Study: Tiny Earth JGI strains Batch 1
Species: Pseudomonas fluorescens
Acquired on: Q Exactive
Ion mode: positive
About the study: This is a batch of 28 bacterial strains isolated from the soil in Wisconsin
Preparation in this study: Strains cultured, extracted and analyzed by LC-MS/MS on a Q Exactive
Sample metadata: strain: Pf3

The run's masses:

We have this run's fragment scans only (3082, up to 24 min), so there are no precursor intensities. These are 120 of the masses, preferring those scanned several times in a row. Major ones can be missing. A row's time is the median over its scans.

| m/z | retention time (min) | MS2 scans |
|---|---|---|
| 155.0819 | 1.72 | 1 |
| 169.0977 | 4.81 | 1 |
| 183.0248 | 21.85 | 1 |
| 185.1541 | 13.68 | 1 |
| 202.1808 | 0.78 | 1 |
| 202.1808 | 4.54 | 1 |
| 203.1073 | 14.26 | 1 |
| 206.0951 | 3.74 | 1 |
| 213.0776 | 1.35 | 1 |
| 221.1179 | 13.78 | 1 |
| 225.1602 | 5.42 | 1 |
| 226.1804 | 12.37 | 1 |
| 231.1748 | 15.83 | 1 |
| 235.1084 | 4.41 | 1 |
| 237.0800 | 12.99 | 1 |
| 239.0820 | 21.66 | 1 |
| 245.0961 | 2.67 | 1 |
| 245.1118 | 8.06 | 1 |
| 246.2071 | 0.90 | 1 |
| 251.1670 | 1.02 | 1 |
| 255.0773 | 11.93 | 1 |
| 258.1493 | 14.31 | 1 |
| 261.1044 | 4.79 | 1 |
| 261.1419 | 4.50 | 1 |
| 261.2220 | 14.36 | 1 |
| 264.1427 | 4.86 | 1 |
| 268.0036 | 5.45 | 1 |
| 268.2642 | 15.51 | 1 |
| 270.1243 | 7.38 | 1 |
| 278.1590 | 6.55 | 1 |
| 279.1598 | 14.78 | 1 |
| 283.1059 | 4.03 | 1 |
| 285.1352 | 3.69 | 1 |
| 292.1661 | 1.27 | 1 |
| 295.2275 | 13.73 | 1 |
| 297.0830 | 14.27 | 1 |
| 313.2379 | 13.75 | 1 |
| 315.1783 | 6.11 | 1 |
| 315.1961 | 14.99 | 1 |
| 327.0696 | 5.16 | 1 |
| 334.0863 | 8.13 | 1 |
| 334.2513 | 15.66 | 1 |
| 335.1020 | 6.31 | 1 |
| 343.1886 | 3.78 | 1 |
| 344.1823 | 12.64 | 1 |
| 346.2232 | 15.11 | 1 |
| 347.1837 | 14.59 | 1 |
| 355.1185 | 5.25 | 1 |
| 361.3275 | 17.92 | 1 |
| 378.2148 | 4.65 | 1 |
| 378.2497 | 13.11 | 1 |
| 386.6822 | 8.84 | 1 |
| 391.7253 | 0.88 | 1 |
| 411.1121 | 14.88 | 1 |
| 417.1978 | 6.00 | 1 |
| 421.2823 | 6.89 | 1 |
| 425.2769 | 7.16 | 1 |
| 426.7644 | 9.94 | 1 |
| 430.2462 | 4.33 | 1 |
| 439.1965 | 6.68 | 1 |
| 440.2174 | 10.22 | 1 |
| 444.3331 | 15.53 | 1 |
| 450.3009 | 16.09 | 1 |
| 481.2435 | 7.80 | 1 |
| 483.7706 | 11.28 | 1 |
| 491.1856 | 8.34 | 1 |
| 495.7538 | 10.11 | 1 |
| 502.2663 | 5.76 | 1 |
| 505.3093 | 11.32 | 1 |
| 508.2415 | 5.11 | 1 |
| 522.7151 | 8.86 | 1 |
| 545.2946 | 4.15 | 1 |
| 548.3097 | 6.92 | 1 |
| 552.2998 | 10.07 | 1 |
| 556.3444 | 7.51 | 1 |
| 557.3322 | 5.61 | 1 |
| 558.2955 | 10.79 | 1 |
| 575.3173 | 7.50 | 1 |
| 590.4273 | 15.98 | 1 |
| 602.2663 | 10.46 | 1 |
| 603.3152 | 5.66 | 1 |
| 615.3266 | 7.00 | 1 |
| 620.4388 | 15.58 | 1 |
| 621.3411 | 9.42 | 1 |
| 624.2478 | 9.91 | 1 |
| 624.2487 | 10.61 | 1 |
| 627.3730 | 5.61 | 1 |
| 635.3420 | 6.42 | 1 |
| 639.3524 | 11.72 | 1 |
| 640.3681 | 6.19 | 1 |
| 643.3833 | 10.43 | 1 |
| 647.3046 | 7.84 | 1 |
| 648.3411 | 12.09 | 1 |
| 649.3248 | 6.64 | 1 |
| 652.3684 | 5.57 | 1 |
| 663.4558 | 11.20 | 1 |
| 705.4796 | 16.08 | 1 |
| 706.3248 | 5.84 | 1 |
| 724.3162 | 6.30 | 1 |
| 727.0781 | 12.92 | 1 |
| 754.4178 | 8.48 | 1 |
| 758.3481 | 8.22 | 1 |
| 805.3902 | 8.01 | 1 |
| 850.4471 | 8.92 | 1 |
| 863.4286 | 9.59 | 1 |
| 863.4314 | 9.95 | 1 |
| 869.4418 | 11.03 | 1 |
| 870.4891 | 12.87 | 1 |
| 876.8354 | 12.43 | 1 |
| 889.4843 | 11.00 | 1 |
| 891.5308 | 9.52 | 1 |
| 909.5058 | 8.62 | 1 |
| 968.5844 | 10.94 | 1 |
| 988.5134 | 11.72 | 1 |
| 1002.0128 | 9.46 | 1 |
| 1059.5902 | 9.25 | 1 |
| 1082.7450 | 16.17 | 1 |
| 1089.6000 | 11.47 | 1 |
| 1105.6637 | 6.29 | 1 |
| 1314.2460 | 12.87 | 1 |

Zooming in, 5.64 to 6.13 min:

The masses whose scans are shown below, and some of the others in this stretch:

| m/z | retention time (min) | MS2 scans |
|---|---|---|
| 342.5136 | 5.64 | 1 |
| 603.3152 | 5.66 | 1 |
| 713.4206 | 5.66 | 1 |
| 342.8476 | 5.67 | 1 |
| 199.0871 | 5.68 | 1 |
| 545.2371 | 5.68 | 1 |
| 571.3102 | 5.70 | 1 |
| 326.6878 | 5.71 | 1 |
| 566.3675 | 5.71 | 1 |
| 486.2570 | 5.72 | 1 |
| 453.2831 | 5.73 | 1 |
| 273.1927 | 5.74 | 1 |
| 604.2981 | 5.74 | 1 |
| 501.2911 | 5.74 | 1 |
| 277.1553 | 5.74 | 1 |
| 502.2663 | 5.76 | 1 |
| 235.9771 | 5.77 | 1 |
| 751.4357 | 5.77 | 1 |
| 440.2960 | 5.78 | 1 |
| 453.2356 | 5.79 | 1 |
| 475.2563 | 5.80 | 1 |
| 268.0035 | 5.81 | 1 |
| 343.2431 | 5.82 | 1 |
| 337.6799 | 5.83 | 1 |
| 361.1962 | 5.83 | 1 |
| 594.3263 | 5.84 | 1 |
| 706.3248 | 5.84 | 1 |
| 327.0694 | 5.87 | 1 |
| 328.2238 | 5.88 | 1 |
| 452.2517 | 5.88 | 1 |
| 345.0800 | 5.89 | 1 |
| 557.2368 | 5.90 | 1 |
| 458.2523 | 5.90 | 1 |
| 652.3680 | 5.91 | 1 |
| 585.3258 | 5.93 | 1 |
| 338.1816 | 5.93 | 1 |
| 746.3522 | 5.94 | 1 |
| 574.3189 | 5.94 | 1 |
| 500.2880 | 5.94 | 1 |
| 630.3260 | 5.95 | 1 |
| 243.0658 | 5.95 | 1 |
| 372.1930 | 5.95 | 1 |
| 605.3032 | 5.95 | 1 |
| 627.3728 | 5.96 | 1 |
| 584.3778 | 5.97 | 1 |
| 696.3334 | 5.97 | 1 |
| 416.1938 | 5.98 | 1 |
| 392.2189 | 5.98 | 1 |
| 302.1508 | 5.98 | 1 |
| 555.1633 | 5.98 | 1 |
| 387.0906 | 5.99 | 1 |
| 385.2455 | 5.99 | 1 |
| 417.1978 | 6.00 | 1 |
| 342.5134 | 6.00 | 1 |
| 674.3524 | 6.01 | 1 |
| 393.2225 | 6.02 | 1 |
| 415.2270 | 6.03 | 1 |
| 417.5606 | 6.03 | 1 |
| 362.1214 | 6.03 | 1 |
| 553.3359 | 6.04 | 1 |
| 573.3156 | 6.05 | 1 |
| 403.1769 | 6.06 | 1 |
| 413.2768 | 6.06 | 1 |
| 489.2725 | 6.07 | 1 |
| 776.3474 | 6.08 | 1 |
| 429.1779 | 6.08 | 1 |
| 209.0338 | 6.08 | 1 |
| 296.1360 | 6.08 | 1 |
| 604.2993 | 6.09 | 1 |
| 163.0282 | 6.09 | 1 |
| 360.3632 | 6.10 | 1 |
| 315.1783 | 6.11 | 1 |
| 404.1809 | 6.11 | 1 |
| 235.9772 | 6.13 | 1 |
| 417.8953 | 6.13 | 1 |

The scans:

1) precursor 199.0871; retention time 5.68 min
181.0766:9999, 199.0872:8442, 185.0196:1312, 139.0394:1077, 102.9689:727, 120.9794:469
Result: C12H11N2O+; most likely C12H10N2O as [M+H]+. No structure assigned. Confidence 0.95.
Annotated peaks:
- 181.0766: C12H9N2+
- 199.0872: C12H11N2O+ (precursor)

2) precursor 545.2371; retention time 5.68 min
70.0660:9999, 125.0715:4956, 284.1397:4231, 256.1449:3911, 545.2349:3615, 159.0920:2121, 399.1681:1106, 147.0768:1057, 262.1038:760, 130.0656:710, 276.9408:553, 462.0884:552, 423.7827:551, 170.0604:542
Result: C25H33N6O8+; most likely C25H32N6O8 as [M+H]+. No structure assigned. Confidence 0.98. Class: Polypeptides.
Annotated peaks:
- 70.0660: C4H8N+
- 125.0715: C6H9N2O+
- 130.0656: C9H8N+
- 147.0768: C5H11N2O3+
- 159.0920: C10H11N2+
- 170.0604: C11H8NO+
- 256.1449: C15H18N3O+
- 262.1038: C9H16N3O6+
- 284.1397: C16H18N3O2+
- 399.1681: C20H23N4O5+
- 545.2349: C25H33N6O8+ (precursor)
Ranked candidates for C25H32N6O8 [M+H]+:
- NC(=O)CCC(NC(=O)C(CC(=O)O)NC(=O)C(Cc1c[nH]c2ccccc12)NC(=O)C1CCCN1)C(=O)O (in silico) (22%)
- not listed (78%)

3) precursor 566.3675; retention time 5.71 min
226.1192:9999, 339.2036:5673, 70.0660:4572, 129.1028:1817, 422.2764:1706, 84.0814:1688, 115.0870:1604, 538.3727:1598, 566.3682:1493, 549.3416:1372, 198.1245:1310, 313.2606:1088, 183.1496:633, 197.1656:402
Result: C27H48N7O6+; most likely C27H47N7O6 as [M+H]+. No structure assigned. Confidence 1.00. Class: Carboxylic acids and derivatives.
Annotated peaks:
- 70.0660: C4H8N+
- 84.0814: C5H10N+
- 115.0870: C5H11N2O+
- 129.1028: C6H13N2O+
- 183.1496: C10H19N2O+
- 197.1656: C11H21N2O+
- 198.1245: C9H16N3O2+
- 226.1192: C10H16N3O3+
- 313.2606: C16H33N4O2+
- 339.2036: C16H27N4O4+
- 538.3727: C26H48N7O5+
- 549.3416: C27H45N6O6+
- 566.3682: C27H48N7O6+ (precursor)

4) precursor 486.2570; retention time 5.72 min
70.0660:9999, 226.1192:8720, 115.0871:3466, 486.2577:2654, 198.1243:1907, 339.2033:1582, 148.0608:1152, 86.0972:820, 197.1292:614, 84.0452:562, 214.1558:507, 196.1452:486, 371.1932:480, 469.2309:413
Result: C21H36N5O8+; most likely C21H35N5O8 as [M+H]+. No structure assigned. Confidence 1.00. Class: Polypeptides.
Annotated peaks:
- 70.0660: C4H8N+
- 84.0452: C4H6NO+
- 86.0972: C5H12N+
- 115.0871: C5H11N2O+
- 148.0608: C5H10NO4+
- 196.1452: C10H18N3O+
- 197.1292: C10H17N2O2+
- 198.1243: C9H16N3O2+
- 214.1558: C10H20N3O2+
- 226.1192: C10H16N3O3+
- 371.1932: C16H27N4O6+
- 469.2309: C21H33N4O8+
- 486.2577: C21H36N5O8+ (precursor)
Ranked candidates for C21H35N5O8 [M+H]+:
- CC(C)CC(NC(=O)C(CCC(N)=O)NC(=O)C1CCCN1)C(=O)NC(CCC(=O)O)C(=O)O (in silico) (8%)
- CCC(C)C(NC(=O)C(CCC(N)=O)NC(=O)C1CCCN1)C(=O)NC(CCC(=O)O)C(=O)O (in silico) (6%)
- not listed (86%)

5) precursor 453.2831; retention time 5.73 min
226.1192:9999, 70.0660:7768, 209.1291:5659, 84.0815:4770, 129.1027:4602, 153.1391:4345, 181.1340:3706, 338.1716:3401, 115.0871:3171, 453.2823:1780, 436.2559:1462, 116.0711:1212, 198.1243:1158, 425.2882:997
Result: C21H37N6O5+; most likely C21H36N6O5 as [M+H]+. No structure assigned. Confidence 0.94. Class: Carboxylic acids and derivatives.
Annotated peaks:
- 70.0660: C4H8N+
- 84.0815: C5H10N+
- 115.0871: C5H11N2O+
- 116.0711: C5H10NO2+
- 129.1027: C6H13N2O+
- 153.1391: C9H17N2+
- 181.1340: C10H17N2O+
- 198.1243: C9H16N3O2+
- 209.1291: C11H17N2O2+
- 226.1192: C10H16N3O3+
- 338.1716: C16H24N3O5+
- 425.2882: C20H37N6O4+
- 436.2559: C21H34N5O5+
- 453.2823: C21H37N6O5+ (precursor)

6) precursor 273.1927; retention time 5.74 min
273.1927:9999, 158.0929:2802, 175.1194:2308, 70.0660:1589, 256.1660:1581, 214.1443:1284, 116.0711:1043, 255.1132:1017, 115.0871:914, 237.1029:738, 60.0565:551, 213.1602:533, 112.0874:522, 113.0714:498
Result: C12H25N4O3+; most likely C12H24N4O3 as [M+H]+. No structure assigned. Confidence 0.97. Class: Carboxylic acids and derivatives.
Annotated peaks:
- 70.0660: C4H8N+
- 112.0874: C5H10N3+
- 113.0714: C5H9N2O+
- 115.0871: C5H11N2O+
- 116.0711: C5H10NO2+
- 158.0929: C6H12N3O2+
- 175.1194: C6H15N4O2+
- 213.1602: C11H21N2O2+
- 214.1443: C11H20NO3+
- 256.1660: C12H22N3O3+
- 273.1927: C12H25N4O3+ (precursor)

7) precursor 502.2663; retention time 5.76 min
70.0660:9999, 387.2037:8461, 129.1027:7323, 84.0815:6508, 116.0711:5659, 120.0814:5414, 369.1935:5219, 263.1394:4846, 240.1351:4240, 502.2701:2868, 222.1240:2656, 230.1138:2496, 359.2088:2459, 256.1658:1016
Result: C25H36N5O6+; most likely C25H35N5O6 as [M+H]+. No structure assigned. Confidence 0.93.
Annotated peaks:
- 70.0660: C4H8N+
- 84.0815: C5H10N+
- 116.0711: C5H10NO2+
- 120.0814: C8H10N+
- 129.1027: C6H13N2O+
- 222.1240: C11H16N3O2+
- 230.1138: C9H16N3O4+
- 240.1351: C11H18N3O3+
- 256.1658: C12H22N3O3+
- 263.1394: C14H19N2O3+
- 359.2088: C19H27N4O3+
- 369.1935: C20H25N4O3+
- 387.2037: C20H27N4O4+
- 502.2701: C25H36N5O6+ (precursor)
Ranked candidates for C25H35N5O6 [M+H]+:
- NCCCCC(NC(=O)C1CCC(=O)N1)C(=O)NC(Cc1ccccc1)C(=O)N1CCCC1C(=O)O (in silico) (20%)
- not listed (80%)

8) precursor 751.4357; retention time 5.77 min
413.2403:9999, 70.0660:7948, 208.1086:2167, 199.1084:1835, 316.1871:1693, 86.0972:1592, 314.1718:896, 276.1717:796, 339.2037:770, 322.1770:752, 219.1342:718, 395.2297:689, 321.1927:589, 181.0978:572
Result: C35H59N8O10+; most likely C35H58N8O10 as [M+H]+. No structure assigned. Confidence 0.91. Class: Polypeptides.
Annotated peaks:
- 70.0660: C4H8N+
- 86.0972: C5H12N+
- 181.0978: C9H13N2O2+
- 199.1084: C9H15N2O3+
- 208.1086: C10H14N3O2+
- 219.1342: C9H19N2O4+
- 276.1717: C15H22N3O2+
- 314.1718: C14H24N3O5+
- 316.1871: C14H26N3O5+
- 322.1770: C16H24N3O4+

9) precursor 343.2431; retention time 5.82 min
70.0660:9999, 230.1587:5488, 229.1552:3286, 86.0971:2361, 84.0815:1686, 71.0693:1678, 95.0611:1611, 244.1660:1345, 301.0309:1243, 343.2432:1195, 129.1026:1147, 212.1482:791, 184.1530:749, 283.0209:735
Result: C17H32N3O4+; most likely C17H31N3O4 as [M+H]+. No structure assigned. What was isolated is the M+1 isotope of that ion. Confidence 0.91.

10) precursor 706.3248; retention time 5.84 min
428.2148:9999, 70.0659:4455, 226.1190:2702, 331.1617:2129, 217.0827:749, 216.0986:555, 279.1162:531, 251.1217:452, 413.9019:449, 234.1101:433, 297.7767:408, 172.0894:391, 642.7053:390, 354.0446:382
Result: C32H48N7O9S+; most likely C32H47N7O9S as [M+H]+. No structure assigned. Confidence 0.94. Class: Polypeptides.
Annotated peaks:
- 70.0659: C4H8N+
- 216.0986: C8H14N3O4+
- 217.0827: C8H13N2O5+
- 226.1190: C10H16N3O3+
- 251.1217: C13H19N2OS+
- 331.1617: C13H23N4O6+
- 428.2148: C18H30N5O7+
Ranked candidates for C32H47N7O9S [M+H]+:
- CSCCC(NC(=O)C(N)Cc1ccccc1)C(=O)N1CCCC1C(=O)N1CCCC1C(=O)NC(CCC(N)=O)C(=O)NC(CO)C(=O)O (in silico) (8%)
- CSCCC(N)C(=O)NC(Cc1ccccc1)C(=O)N1CCCC1C(=O)N1CCCC1C(=O)NC(CCC(N)=O)C(=O)NC(CO)C(=O)O (in silico) (4%)
- not listed (88%)

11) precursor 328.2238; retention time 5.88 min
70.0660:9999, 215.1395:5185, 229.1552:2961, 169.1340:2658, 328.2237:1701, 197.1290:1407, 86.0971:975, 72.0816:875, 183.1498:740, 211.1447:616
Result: Composition C16H30N3O4+; not identified further. Possibly formed in the source. Confidence 1.00.
Annotated peaks:
- 70.0660: C4H8N+
- 72.0816: C4H10N+
- 86.0971: C5H12N+
- 169.1340: C9H17N2O+
- 183.1498: C10H19N2O+
- 197.1290: C10H17N2O2+
- 211.1447: C11H19N2O2+
- 215.1395: C10H19N2O3+
- 229.1552: C11H21N2O3+
- 328.2237: C16H30N3O4+ (precursor)

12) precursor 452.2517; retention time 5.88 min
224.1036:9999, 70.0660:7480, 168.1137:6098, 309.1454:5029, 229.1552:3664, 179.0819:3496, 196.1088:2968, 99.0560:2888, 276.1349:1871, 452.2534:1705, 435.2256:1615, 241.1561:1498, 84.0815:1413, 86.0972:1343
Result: C21H34N5O6+; most likely C21H33N5O6 as [M+H]+. No structure assigned. Confidence 0.98.
Annotated peaks:
- 70.0660: C4H8N+
- 84.0815: C5H10N+
- 86.0972: C5H12N+
- 99.0560: C4H7N2O+
- 168.1137: C8H14N3O+
- 179.0819: C9H11N2O2+
- 196.1088: C9H14N3O2+
- 224.1036: C10H14N3O3+
- 229.1552: C11H21N2O3+
- 241.1561: C12H21N2O3+
- 276.1349: C14H18N3O3+
- 309.1454: C15H21N2O5+
- 435.2256: C21H31N4O6+
- 452.2534: C21H34N5O6+ (precursor)

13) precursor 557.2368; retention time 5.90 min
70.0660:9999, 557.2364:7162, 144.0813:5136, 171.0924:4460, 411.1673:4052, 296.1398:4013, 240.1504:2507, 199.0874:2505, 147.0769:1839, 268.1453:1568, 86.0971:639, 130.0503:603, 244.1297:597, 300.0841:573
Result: C26H33N6O8+; most likely C26H32N6O8 as [M+H]+. No structure assigned. Confidence 0.95. Class: Carboxylic acids and derivatives.
Annotated peaks:
- 70.0660: C4H8N+
- 86.0971: C5H12N+
- 130.0503: C5H8NO3+
- 144.0813: C10H10N+
- 147.0769: C5H11N2O3+
- 171.0924: C11H11N2+
- 199.0874: C12H11N2O+
- 240.1504: C15H18N3+
- 244.1297: C10H18N3O4+
- 268.1453: C16H18N3O+
- 296.1398: C17H18N3O2+
- 300.0841: C11H14N3O7+
- 411.1673: C21H23N4O5+
- 557.2364: C26H33N6O8+ (precursor)
Ranked candidates for C26H32N6O8 [M+H]+:
- NC(=O)CCC(NC(=O)C(CC(=O)O)NC(=O)C1Cc2c([nH]c3ccccc23)CN1C(=O)C1CCCN1)C(=O)O (in silico) (10%)
- not listed (90%)

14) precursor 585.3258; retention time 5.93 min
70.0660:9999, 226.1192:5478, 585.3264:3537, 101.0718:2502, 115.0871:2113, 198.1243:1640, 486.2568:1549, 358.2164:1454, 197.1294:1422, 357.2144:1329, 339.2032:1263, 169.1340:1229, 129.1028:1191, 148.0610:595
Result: C26H45N6O9+; most likely C26H44N6O9 as [M+H]+. No structure assigned. Confidence 0.96.
Annotated peaks:
- 70.0660: C4H8N+
- 101.0718: C4H9N2O+
- 115.0871: C5H11N2O+
- 129.1028: C6H13N2O+
- 148.0610: C5H10NO4+
- 169.1340: C9H17N2O+
- 197.1294: C10H17N2O2+
- 198.1243: C9H16N3O2+
- 226.1192: C10H16N3O3+
- 358.2164: C23H26N4+•
- 486.2568: C21H36N5O8+
- 585.3264: C26H45N6O9+ (precursor)

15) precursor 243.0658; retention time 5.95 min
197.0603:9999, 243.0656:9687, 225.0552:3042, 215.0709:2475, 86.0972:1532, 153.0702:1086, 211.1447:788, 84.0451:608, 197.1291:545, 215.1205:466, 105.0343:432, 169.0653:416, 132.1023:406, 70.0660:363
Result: Mass differences fit H2O to 225.0552, CO to 215.0709, CH2O2 to 197.0603. Low-mass fragments fit 86.0972 C5H12N+, 84.0451 C4H6NO+. No formula scored well. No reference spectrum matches.

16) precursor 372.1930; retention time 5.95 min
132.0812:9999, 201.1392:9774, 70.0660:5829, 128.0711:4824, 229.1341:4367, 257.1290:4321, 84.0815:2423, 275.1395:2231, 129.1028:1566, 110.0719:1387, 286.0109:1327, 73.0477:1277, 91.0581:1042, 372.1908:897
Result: C20H26N3O4+; most likely C20H25N3O4 as [M+H]+. No structure assigned. Confidence 0.85.
Annotated peaks:
- 70.0660: C4H8N+
- 84.0815: C5H10N+
- 110.0719: C5H8N3+
- 128.0711: C6H10NO2+
- 129.1028: C6H13N2O+
- 132.0812: C9H10N+
- 201.1392: C13H17N2+
- 229.1341: C14H17N2O+
- 257.1290: C15H17N2O2+
- 275.1395: C15H19N2O3+
- 372.1908: C20H26N3O4+ (precursor)
Ranked candidates for C20H25N3O4 [M+H]+:
- O=C(O)C1CCCN1C(=O)C(Cc1ccccc1)N1CN2CCCC2C1=O (in silico) (10%)
- not listed (90%)

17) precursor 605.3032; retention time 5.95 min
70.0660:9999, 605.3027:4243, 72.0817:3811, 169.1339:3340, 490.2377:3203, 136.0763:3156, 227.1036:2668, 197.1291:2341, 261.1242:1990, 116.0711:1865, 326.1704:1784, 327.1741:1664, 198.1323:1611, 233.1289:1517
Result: Ion formula probably C29H42N5O9+. What was isolated is the M+1 isotope of that ion. Confidence 0.69.

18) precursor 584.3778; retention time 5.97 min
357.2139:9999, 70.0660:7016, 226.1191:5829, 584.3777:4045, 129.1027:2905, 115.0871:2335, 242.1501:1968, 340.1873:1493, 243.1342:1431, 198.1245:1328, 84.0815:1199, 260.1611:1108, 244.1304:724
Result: C27H50N7O7+; most likely C27H49N7O7 as [M+H]+. No structure assigned. Confidence 1.00.
Annotated peaks:
- 70.0660: C4H8N+
- 84.0815: C5H10N+
- 115.0871: C5H11N2O+
- 129.1027: C6H13N2O+
- 198.1245: C9H16N3O2+
- 226.1191: C10H16N3O3+
- 242.1501: C11H20N3O3+
- 243.1342: C11H19N2O4+
- 244.1304: C10H18N3O4+
- 260.1611: C11H22N3O4+
- 340.1873: C16H26N3O5+
- 357.2139: C16H29N4O5+
- 584.3777: C27H50N7O7+ (precursor)
Ranked candidates for C27H49N7O7 [M+H]+:
- CC(C)CC(NC(=O)C(CCC(N)=O)NC(=O)C1CCCN1C(=O)C(NC(=O)C(N)CCCCN)C(C)C)C(=O)O (in silico) (9%)
- CCC(C)C(NC(=O)C(CCC(N)=O)NC(=O)C1CCCN1C(=O)C(NC(=O)C(N)CCCCN)C(C)C)C(=O)O (in silico) (3%)
- not listed (88%)

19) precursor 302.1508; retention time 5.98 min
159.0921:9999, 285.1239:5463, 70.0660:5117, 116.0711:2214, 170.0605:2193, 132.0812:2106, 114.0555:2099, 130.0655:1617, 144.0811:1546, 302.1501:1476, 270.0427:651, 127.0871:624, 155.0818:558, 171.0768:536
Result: Composition C16H20N3O3+; not identified further. Confidence 1.00. Class: Carboxylic acids and derivatives. Possibly formed in the source.
Annotated peaks:
- 70.0660: C4H8N+
- 114.0555: C5H8NO2+
- 116.0711: C5H10NO2+
- 127.0871: C6H11N2O+
- 130.0655: C9H8N+
- 132.0812: C9H10N+
- 144.0811: C10H10N+
- 155.0818: C7H11N2O2+
- 159.0921: C10H11N2+
- 170.0605: C11H8NO+
- 171.0768: C7H11N2O3+
- 285.1239: C16H17N2O3+
- 302.1501: C16H20N3O3+ (precursor)

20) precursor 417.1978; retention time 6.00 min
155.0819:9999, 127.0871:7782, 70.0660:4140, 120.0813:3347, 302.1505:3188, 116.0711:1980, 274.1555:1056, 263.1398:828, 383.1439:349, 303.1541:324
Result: Tentatively NC(=O)CC(N)C(=O)N1CCCC1C(=O)NC(Cc1c[nH]c2ccccc12)C(=O)O or a related isomer (C20H25N5O5, [M+H]+). What was isolated is the M+1 isotope of that ion. Confidence 0.60.

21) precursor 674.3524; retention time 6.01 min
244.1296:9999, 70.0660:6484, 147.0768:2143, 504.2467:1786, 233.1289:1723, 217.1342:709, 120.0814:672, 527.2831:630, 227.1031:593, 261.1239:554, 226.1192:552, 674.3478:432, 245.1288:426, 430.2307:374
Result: C32H48N7O9+; most likely C32H47N7O9 as [M+H]+. No structure assigned. Confidence 0.99. Class: Carboxylic acids and derivatives.
Annotated peaks:
- 70.0660: C4H8N+
- 120.0814: C8H10N+
- 147.0768: C5H11N2O3+
- 217.1342: C13H17N2O+
- 226.1192: C10H16N3O3+
- 227.1031: C10H15N2O4+
- 233.1289: C13H17N2O2+
- 244.1296: C10H18N3O4+
- 245.1288: C14H17N2O2+
- 261.1239: C14H17N2O3+
- 504.2467: C24H34N5O7+
- 527.2831: C23H39N6O8+
- 674.3478: C32H48N7O9+ (precursor)
Ranked candidates for C32H47N7O9 [M+H]+:
- CC(N)C(=O)NC(C(=O)N1CCCC1C(=O)NC(Cc1ccc(O)cc1)C(=O)N1CCCC1C(=O)NC(CCC(N)=O)C(=O)O)C(C)C (53%)
- not listed (47%)

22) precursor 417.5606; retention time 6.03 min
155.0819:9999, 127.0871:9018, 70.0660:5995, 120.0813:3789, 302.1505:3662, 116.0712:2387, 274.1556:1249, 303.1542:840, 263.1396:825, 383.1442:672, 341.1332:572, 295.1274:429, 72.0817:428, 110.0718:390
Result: Low-mass fragments fit 155.0819 C7H11N2O2+, 127.0871 C6H11N2O+, 120.0813 C8H10N+, 116.0712 C5H10NO2+. No formula scored well. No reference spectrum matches.

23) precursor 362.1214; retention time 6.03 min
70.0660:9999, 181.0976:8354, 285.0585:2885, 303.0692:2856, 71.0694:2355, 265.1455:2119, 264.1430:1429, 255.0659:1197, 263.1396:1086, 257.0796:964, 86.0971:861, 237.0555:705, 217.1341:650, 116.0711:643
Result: Low-mass fragments fit 116.0711 C5H10NO2+, 86.0971 C5H12N+. No formula scored well. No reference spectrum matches.

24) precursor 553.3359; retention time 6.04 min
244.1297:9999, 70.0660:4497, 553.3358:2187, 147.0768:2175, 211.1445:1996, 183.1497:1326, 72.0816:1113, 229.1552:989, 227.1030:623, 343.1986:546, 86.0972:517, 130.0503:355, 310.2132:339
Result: Tentatively CC(C)CC(N)C(=O)N1CCCC1C(=O)NC(C(=O)N1CCCC1C(=O)NC(CCC(N)=O)C(=O)O)C(C)C or a related isomer (C26H44N6O7, [M+H]+). Confidence 0.52.
Annotated peaks:
- 70.0660: C4H8N+
- 72.0816: C4H10N+
- 86.0972: C5H12N+
- 147.0768: C5H11N2O3+
- 183.1497: C10H19N2O+
- 211.1445: C11H19N2O2+
- 227.1030: C10H15N2O4+
- 229.1552: C11H21N2O3+
- 244.1297: C10H18N3O4+
- 343.1986: C15H27N4O5+
- 553.3358: C26H45N6O7+ (precursor)
Ranked candidates for C26H44N6O7 [M+H]+:
- CC(C)CC(N)C(=O)N1CCCC1C(=O)NC(C(=O)N1CCCC1C(=O)NC(CCC(N)=O)C(=O)O)C(C)C (33%)
- not listed (67%)

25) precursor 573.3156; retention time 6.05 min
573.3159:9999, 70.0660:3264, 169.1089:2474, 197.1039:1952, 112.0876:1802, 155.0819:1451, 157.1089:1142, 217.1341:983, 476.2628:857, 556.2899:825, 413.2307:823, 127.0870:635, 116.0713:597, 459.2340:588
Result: Tentatively NC(N)=NCCCC(N)C(=O)NCC(=O)N1CCCC1C(=O)NC(Cc1ccccc1)C(=O)N1CCCC1C(=O)O or a related isomer (C27H40N8O6, [M+H]+). Confidence 0.52. Class: Polypeptides.
Annotated peaks:
- 70.0660: C4H8N+
- 112.0876: C5H10N3+
- 116.0713: C5H10NO2+
- 127.0870: C6H11N2O+
- 155.0819: C7H11N2O2+
- 157.1089: C6H13N4O+
- 169.1089: C7H13N4O+
- 197.1039: C8H13N4O2+
- 217.1341: C13H17N2O+
- 413.2307: C21H29N6O3+
- 476.2628: C22H34N7O5+
- 556.2899: C27H38N7O6+
- 573.3159: C27H41N8O6+ (precursor)
Ranked candidates for C27H40N8O6 [M+H]+:
- NC(N)=NCCCC(N)C(=O)NCC(=O)N1CCCC1C(=O)NC(Cc1ccccc1)C(=O)N1CCCC1C(=O)O (12%)
- not listed (88%)

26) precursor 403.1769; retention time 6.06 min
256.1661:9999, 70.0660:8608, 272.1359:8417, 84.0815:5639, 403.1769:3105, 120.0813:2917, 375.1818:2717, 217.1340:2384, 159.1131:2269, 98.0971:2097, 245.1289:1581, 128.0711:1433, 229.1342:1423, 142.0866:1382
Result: Mass differences fit CO to 375.1818. Low-mass fragments fit 159.1131 C7H15N2O2+, 142.0866 C7H12NO2+, 128.0711 C6H10NO2+, 120.0813 C8H10N+, 98.0971 C6H12N+, 84.0815 C5H10N+. No formula scored well. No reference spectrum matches.

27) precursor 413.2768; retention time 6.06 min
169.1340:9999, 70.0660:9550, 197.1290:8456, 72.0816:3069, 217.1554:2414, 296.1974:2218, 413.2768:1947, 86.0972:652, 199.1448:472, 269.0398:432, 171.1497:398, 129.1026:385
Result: C20H37N4O5+; most likely C20H36N4O5 as [M+H]+. No structure assigned. Confidence 0.97. Class: Polypeptides.
Annotated peaks:
- 70.0660: C4H8N+
- 72.0816: C4H10N+
- 86.0972: C5H12N+
- 169.1340: C9H17N2O+
- 197.1290: C10H17N2O2+
- 199.1448: C10H19N2O2+
- 217.1554: C10H21N2O3+
- 296.1974: C15H26N3O3+
- 413.2768: C20H37N4O5+ (precursor)
Ranked candidates for C20H36N4O5 [M+H]+:
- CC(C)C(NC(=O)C(NC(=O)C(NC(=O)C1CCCN1)C(C)C)C(C)C)C(=O)O (in silico) (20%)
- not listed (80%)

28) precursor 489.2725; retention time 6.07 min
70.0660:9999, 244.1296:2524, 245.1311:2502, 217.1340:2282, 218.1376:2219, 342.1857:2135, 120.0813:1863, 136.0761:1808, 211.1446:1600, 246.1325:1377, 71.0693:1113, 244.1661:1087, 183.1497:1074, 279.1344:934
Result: Tentatively CC(C)CC(N)C(=O)N1CCCC1C(=O)NC(Cc1ccc(O)cc1)C(=O)N1CCCC1C(=O)O or a related isomer (C25H36N4O6, [M+H]+). Confidence 0.51.
Annotated peaks:
- 70.0660: C4H8N+
- 120.0813: C8H10N+
- 136.0761: C8H10NO+
- 183.1497: C10H19N2O+
- 211.1446: C11H19N2O2+
- 217.1340: C13H17N2O+
- 244.1296: C10H18N3O4+
- 244.1661: C11H22N3O3+
- 279.1344: C14H19N2O4+
- 342.1857: C24H24NO+
Ranked candidates for C25H36N4O6 [M+H]+:
- CC(C)CC(N)C(=O)N1CCCC1C(=O)NC(Cc1ccc(O)cc1)C(=O)N1CCCC1C(=O)O (30%)
- CCC(C)C(N)C(=O)N1CCCC1C(=O)NC(Cc1ccc(O)cc1)C(=O)N1CCCC1C(=O)O (in silico) (5%)
- not listed (65%)

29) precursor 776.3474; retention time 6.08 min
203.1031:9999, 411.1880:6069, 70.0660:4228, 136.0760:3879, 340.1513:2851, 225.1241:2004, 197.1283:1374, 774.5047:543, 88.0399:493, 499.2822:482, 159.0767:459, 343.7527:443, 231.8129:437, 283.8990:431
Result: C35H50N7O13+; most likely C35H49N7O13 as [M+H]+. No structure assigned. Confidence 0.85. Class: Polypeptides. A better scan would help confirm this.
Annotated peaks:
- 70.0660: C4H8N+
- 88.0399: C3H6NO2+
- 136.0760: C8H10NO+
- 159.0767: C6H11N2O3+
- 197.1283: C10H17N2O2+
- 203.1031: C8H15N2O4+
- 225.1241: C11H17N2O3+
- 340.1513: C15H22N3O6+
Ranked candidates for C35H49N7O13 [M+H]+:
- CC(C)CC(NC(=O)C1CCC(=O)N1)C(=O)NC(CC(=O)O)C(=O)NC(C)C(=O)NC(Cc1ccc(O)cc1)C(=O)N1CCCC1C(=O)NC(CO)C(=O)O (in silico) (11%)
- CCC(C)C(NC(=O)C1CCC(=O)N1)C(=O)NC(CC(=O)O)C(=O)NC(C)C(=O)NC(Cc1ccc(O)cc1)C(=O)N1CCCC1C(=O)NC(CO)C(=O)O (in silico) (4%)
- not listed (85%)

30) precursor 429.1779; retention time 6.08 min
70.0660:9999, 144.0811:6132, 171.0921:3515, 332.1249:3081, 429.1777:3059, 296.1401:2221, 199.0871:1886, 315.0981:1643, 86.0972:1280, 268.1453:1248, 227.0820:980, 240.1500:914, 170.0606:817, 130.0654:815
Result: C21H25N4O6+; most likely C21H24N4O6 as [M+H]+. No structure assigned. Confidence 0.99. Class: Carboxylic acids and derivatives.
Annotated peaks:
- 70.0660: C4H8N+
- 86.0972: C5H12N+
- 130.0654: C9H8N+
- 144.0811: C10H10N+
- 170.0606: C11H8NO+
- 171.0921: C11H11N2+
- 199.0871: C12H11N2O+
- 227.0820: C13H11N2O2+
- 240.1500: C15H18N3+
- 268.1453: C16H18N3O+
- 296.1401: C17H18N3O2+
- 315.0981: C16H15N2O5+
- 332.1249: C16H18N3O5+
- 429.1777: C21H25N4O6+ (precursor)
Ranked candidates for C21H24N4O6 [M+H]+:
- O=C(O)CC(NC(=O)C1Cc2c([nH]c3ccccc23)CN1C(=O)C1CCCN1)C(=O)O (in silico) (22%)
- not listed (78%)

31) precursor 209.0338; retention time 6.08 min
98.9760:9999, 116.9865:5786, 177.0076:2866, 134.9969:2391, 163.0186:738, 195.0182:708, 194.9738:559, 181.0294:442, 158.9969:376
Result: Reads as calcium adduct ion (CaC5H13O6+). Confidence 0.86.

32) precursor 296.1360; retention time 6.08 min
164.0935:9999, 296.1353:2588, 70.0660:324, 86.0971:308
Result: [M+H]+ of C12H17N5O4; best candidate, uncertain: N6,N6-Dimethyladenosine, CN(C)c1ncnc2c1ncn2C1OC(CO)C(O)C1O. Confidence 0.57. Class: Purine nucleosides.
Annotated peaks:
- 164.0935: C7H10N5+
- 296.1353: C12H18N5O4+ (precursor)
Ranked candidates for C12H17N5O4 [M+H]+:
- N6,N6-Dimethyladenosine, CN(C)c1ncnc2c1ncn2C1OC(CO)C(O)C1O (57%)
- not listed (43%)

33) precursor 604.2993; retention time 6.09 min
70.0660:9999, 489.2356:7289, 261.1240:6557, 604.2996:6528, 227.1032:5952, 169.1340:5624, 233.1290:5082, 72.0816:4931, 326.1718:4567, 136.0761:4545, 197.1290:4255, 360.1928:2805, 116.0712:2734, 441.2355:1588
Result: Likely beta-casochemotide-1, CC(C)C(NC(=O)C1CCCN1C(=O)C(N)Cc1ccc(O)cc1)C(=O)NC(CCC(=O)O)C(=O)N1CCCC1C(=O)O or a close isomer (C29H41N5O9, [M+H]+). Confidence 0.76. Class: Polypeptides.
Annotated peaks:
- 70.0660: C4H8N+
- 72.0816: C4H10N+
- 116.0712: C5H10NO2+
- 136.0761: C8H10NO+
- 169.1340: C9H17N2O+
- 197.1290: C10H17N2O2+
- 227.1032: C10H15N2O4+
- 233.1290: C13H17N2O2+
- 261.1240: C14H17N2O3+
- 326.1718: C15H24N3O5+
- 360.1928: C19H26N3O4+
- 441.2355: C20H33N4O7+
- 489.2356: C24H33N4O7+
- 604.2996: C29H42N5O9+ (precursor)

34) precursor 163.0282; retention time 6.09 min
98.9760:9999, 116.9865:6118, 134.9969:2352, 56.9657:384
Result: Reads as inorganic or metal-containing ion. Confidence 0.80.

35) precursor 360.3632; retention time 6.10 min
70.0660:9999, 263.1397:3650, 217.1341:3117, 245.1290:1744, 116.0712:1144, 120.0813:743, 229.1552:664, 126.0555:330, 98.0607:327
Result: Ion formula probably C25H46N+. Confidence 0.54.
Annotated peaks:
- 70.0660: C4H8N+
- 120.0813: C8H10N+

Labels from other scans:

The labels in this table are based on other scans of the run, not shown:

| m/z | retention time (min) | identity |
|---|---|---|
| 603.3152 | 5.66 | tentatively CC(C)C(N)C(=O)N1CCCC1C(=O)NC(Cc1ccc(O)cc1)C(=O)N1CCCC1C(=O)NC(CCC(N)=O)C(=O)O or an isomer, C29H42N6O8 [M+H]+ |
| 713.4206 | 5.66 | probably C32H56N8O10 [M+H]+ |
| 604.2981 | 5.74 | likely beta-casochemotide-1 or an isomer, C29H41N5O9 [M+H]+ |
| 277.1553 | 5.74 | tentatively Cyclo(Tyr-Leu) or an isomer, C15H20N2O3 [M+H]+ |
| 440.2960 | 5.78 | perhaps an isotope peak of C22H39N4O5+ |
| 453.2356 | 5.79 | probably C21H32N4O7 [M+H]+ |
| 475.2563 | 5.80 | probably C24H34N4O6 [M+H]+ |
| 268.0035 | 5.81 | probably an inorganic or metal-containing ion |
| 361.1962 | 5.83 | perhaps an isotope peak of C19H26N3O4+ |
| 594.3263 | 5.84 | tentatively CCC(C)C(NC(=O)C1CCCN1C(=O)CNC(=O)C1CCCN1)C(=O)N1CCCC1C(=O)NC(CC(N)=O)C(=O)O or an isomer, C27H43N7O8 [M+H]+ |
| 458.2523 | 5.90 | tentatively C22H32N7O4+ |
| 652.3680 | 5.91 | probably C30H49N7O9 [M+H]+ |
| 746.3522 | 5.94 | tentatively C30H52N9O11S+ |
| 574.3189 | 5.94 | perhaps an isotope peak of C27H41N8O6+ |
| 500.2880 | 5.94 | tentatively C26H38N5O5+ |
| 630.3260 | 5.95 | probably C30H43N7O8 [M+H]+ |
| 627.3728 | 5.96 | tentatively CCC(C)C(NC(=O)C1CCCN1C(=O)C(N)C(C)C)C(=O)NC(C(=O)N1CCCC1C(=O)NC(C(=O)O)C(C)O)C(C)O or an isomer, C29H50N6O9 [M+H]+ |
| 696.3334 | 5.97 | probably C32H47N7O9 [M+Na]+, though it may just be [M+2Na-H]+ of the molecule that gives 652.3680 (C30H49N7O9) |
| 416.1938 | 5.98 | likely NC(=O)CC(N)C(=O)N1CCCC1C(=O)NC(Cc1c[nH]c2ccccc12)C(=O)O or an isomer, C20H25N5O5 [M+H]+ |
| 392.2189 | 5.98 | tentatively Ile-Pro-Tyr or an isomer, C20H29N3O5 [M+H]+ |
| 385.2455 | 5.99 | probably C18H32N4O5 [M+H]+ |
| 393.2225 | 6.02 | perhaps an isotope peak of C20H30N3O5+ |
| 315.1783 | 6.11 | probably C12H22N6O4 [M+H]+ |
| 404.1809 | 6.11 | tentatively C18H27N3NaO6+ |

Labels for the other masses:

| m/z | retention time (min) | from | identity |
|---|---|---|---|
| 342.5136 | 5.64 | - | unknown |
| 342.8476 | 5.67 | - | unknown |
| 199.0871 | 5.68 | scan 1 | probably C12H10N2O [M+H]+ |
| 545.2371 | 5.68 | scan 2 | probably C25H32N6O8 [M+H]+ |
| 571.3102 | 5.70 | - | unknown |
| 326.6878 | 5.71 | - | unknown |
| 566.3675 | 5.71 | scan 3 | probably C27H47N7O6 [M+H]+ |
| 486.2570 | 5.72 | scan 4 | probably C21H35N5O8 [M+H]+ |
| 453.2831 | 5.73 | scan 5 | probably C21H36N6O5 [M+H]+ |
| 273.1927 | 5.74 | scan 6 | probably C12H24N4O3 [M+H]+ |
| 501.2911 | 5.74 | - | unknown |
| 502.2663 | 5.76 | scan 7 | probably C25H35N5O6 [M+H]+ |
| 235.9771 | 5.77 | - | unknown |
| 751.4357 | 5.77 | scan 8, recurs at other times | probably C35H58N8O10 [M+H]+ (perhaps background, or a peak's tail) |
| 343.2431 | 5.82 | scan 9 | perhaps an isotope peak of C17H32N3O4+ |
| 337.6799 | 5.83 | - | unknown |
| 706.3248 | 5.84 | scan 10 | probably C32H47N7O9S [M+H]+ |
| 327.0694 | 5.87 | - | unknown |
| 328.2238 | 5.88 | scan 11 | C16H30N3O4+ |
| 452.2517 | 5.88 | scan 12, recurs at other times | probably C21H33N5O6 [M+H]+ (perhaps background, or a peak's tail) |
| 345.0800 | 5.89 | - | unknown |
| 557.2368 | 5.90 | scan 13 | probably C26H32N6O8 [M+H]+ |
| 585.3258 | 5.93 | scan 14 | probably C26H44N6O9 [M+H]+ |
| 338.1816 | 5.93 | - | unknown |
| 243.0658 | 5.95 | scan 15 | unknown |
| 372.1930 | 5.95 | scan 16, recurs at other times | probably C20H25N3O4 [M+H]+ (perhaps background, or a peak's tail) |
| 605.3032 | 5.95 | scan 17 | perhaps an isotope peak of C29H42N5O9+ |
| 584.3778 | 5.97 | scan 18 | probably C27H49N7O7 [M+H]+ |
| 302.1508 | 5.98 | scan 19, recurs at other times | C16H20N3O3+ (perhaps background, or a peak's tail) |
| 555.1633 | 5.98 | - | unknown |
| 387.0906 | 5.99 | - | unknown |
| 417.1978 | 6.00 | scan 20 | perhaps an isotope peak of C20H26N5O5+ |
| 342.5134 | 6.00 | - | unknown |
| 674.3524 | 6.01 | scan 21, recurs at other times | probably C32H47N7O9 [M+H]+ (perhaps background, or a peak's tail) |
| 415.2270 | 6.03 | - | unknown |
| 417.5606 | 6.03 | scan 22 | unknown |
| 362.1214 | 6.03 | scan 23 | unknown |
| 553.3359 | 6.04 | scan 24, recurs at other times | tentatively CC(C)CC(N)C(=O)N1CCCC1C(=O)NC(C(=O)N1CCCC1C(=O)NC(CCC(N)=O)C(=O)O)C(C)C or an isomer, C26H44N6O7 [M+H]+ (perhaps background, or a peak's tail) |
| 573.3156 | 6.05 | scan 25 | tentatively NC(N)=NCCCC(N)C(=O)NCC(=O)N1CCCC1C(=O)NC(Cc1ccccc1)C(=O)N1CCCC1C(=O)O or an isomer, C27H40N8O6 [M+H]+ |
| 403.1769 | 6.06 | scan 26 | unknown |
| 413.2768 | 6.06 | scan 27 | probably C20H36N4O5 [M+H]+ |
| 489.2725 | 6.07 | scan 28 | tentatively CC(C)CC(N)C(=O)N1CCCC1C(=O)NC(Cc1ccc(O)cc1)C(=O)N1CCCC1C(=O)O or an isomer, C25H36N4O6 [M+H]+ |
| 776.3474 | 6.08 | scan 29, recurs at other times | probably C35H49N7O13 [M+H]+ (perhaps background, or a peak's tail) |
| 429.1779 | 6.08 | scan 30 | probably C21H24N4O6 [M+H]+ |
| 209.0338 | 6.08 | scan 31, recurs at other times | probably a calcium adduct ion (perhaps background, or a peak's tail) |
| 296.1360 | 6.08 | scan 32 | tentatively N6,N6-Dimethyladenosine, C12H17N5O4 [M+H]+ |
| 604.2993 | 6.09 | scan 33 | likely beta-casochemotide-1 or an isomer, C29H41N5O9 [M+H]+ |
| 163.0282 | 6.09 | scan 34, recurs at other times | probably an inorganic or metal-containing ion (perhaps background, or a peak's tail) |
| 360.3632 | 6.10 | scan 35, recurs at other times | tentatively C25H46N+ (perhaps background, or a peak's tail) |
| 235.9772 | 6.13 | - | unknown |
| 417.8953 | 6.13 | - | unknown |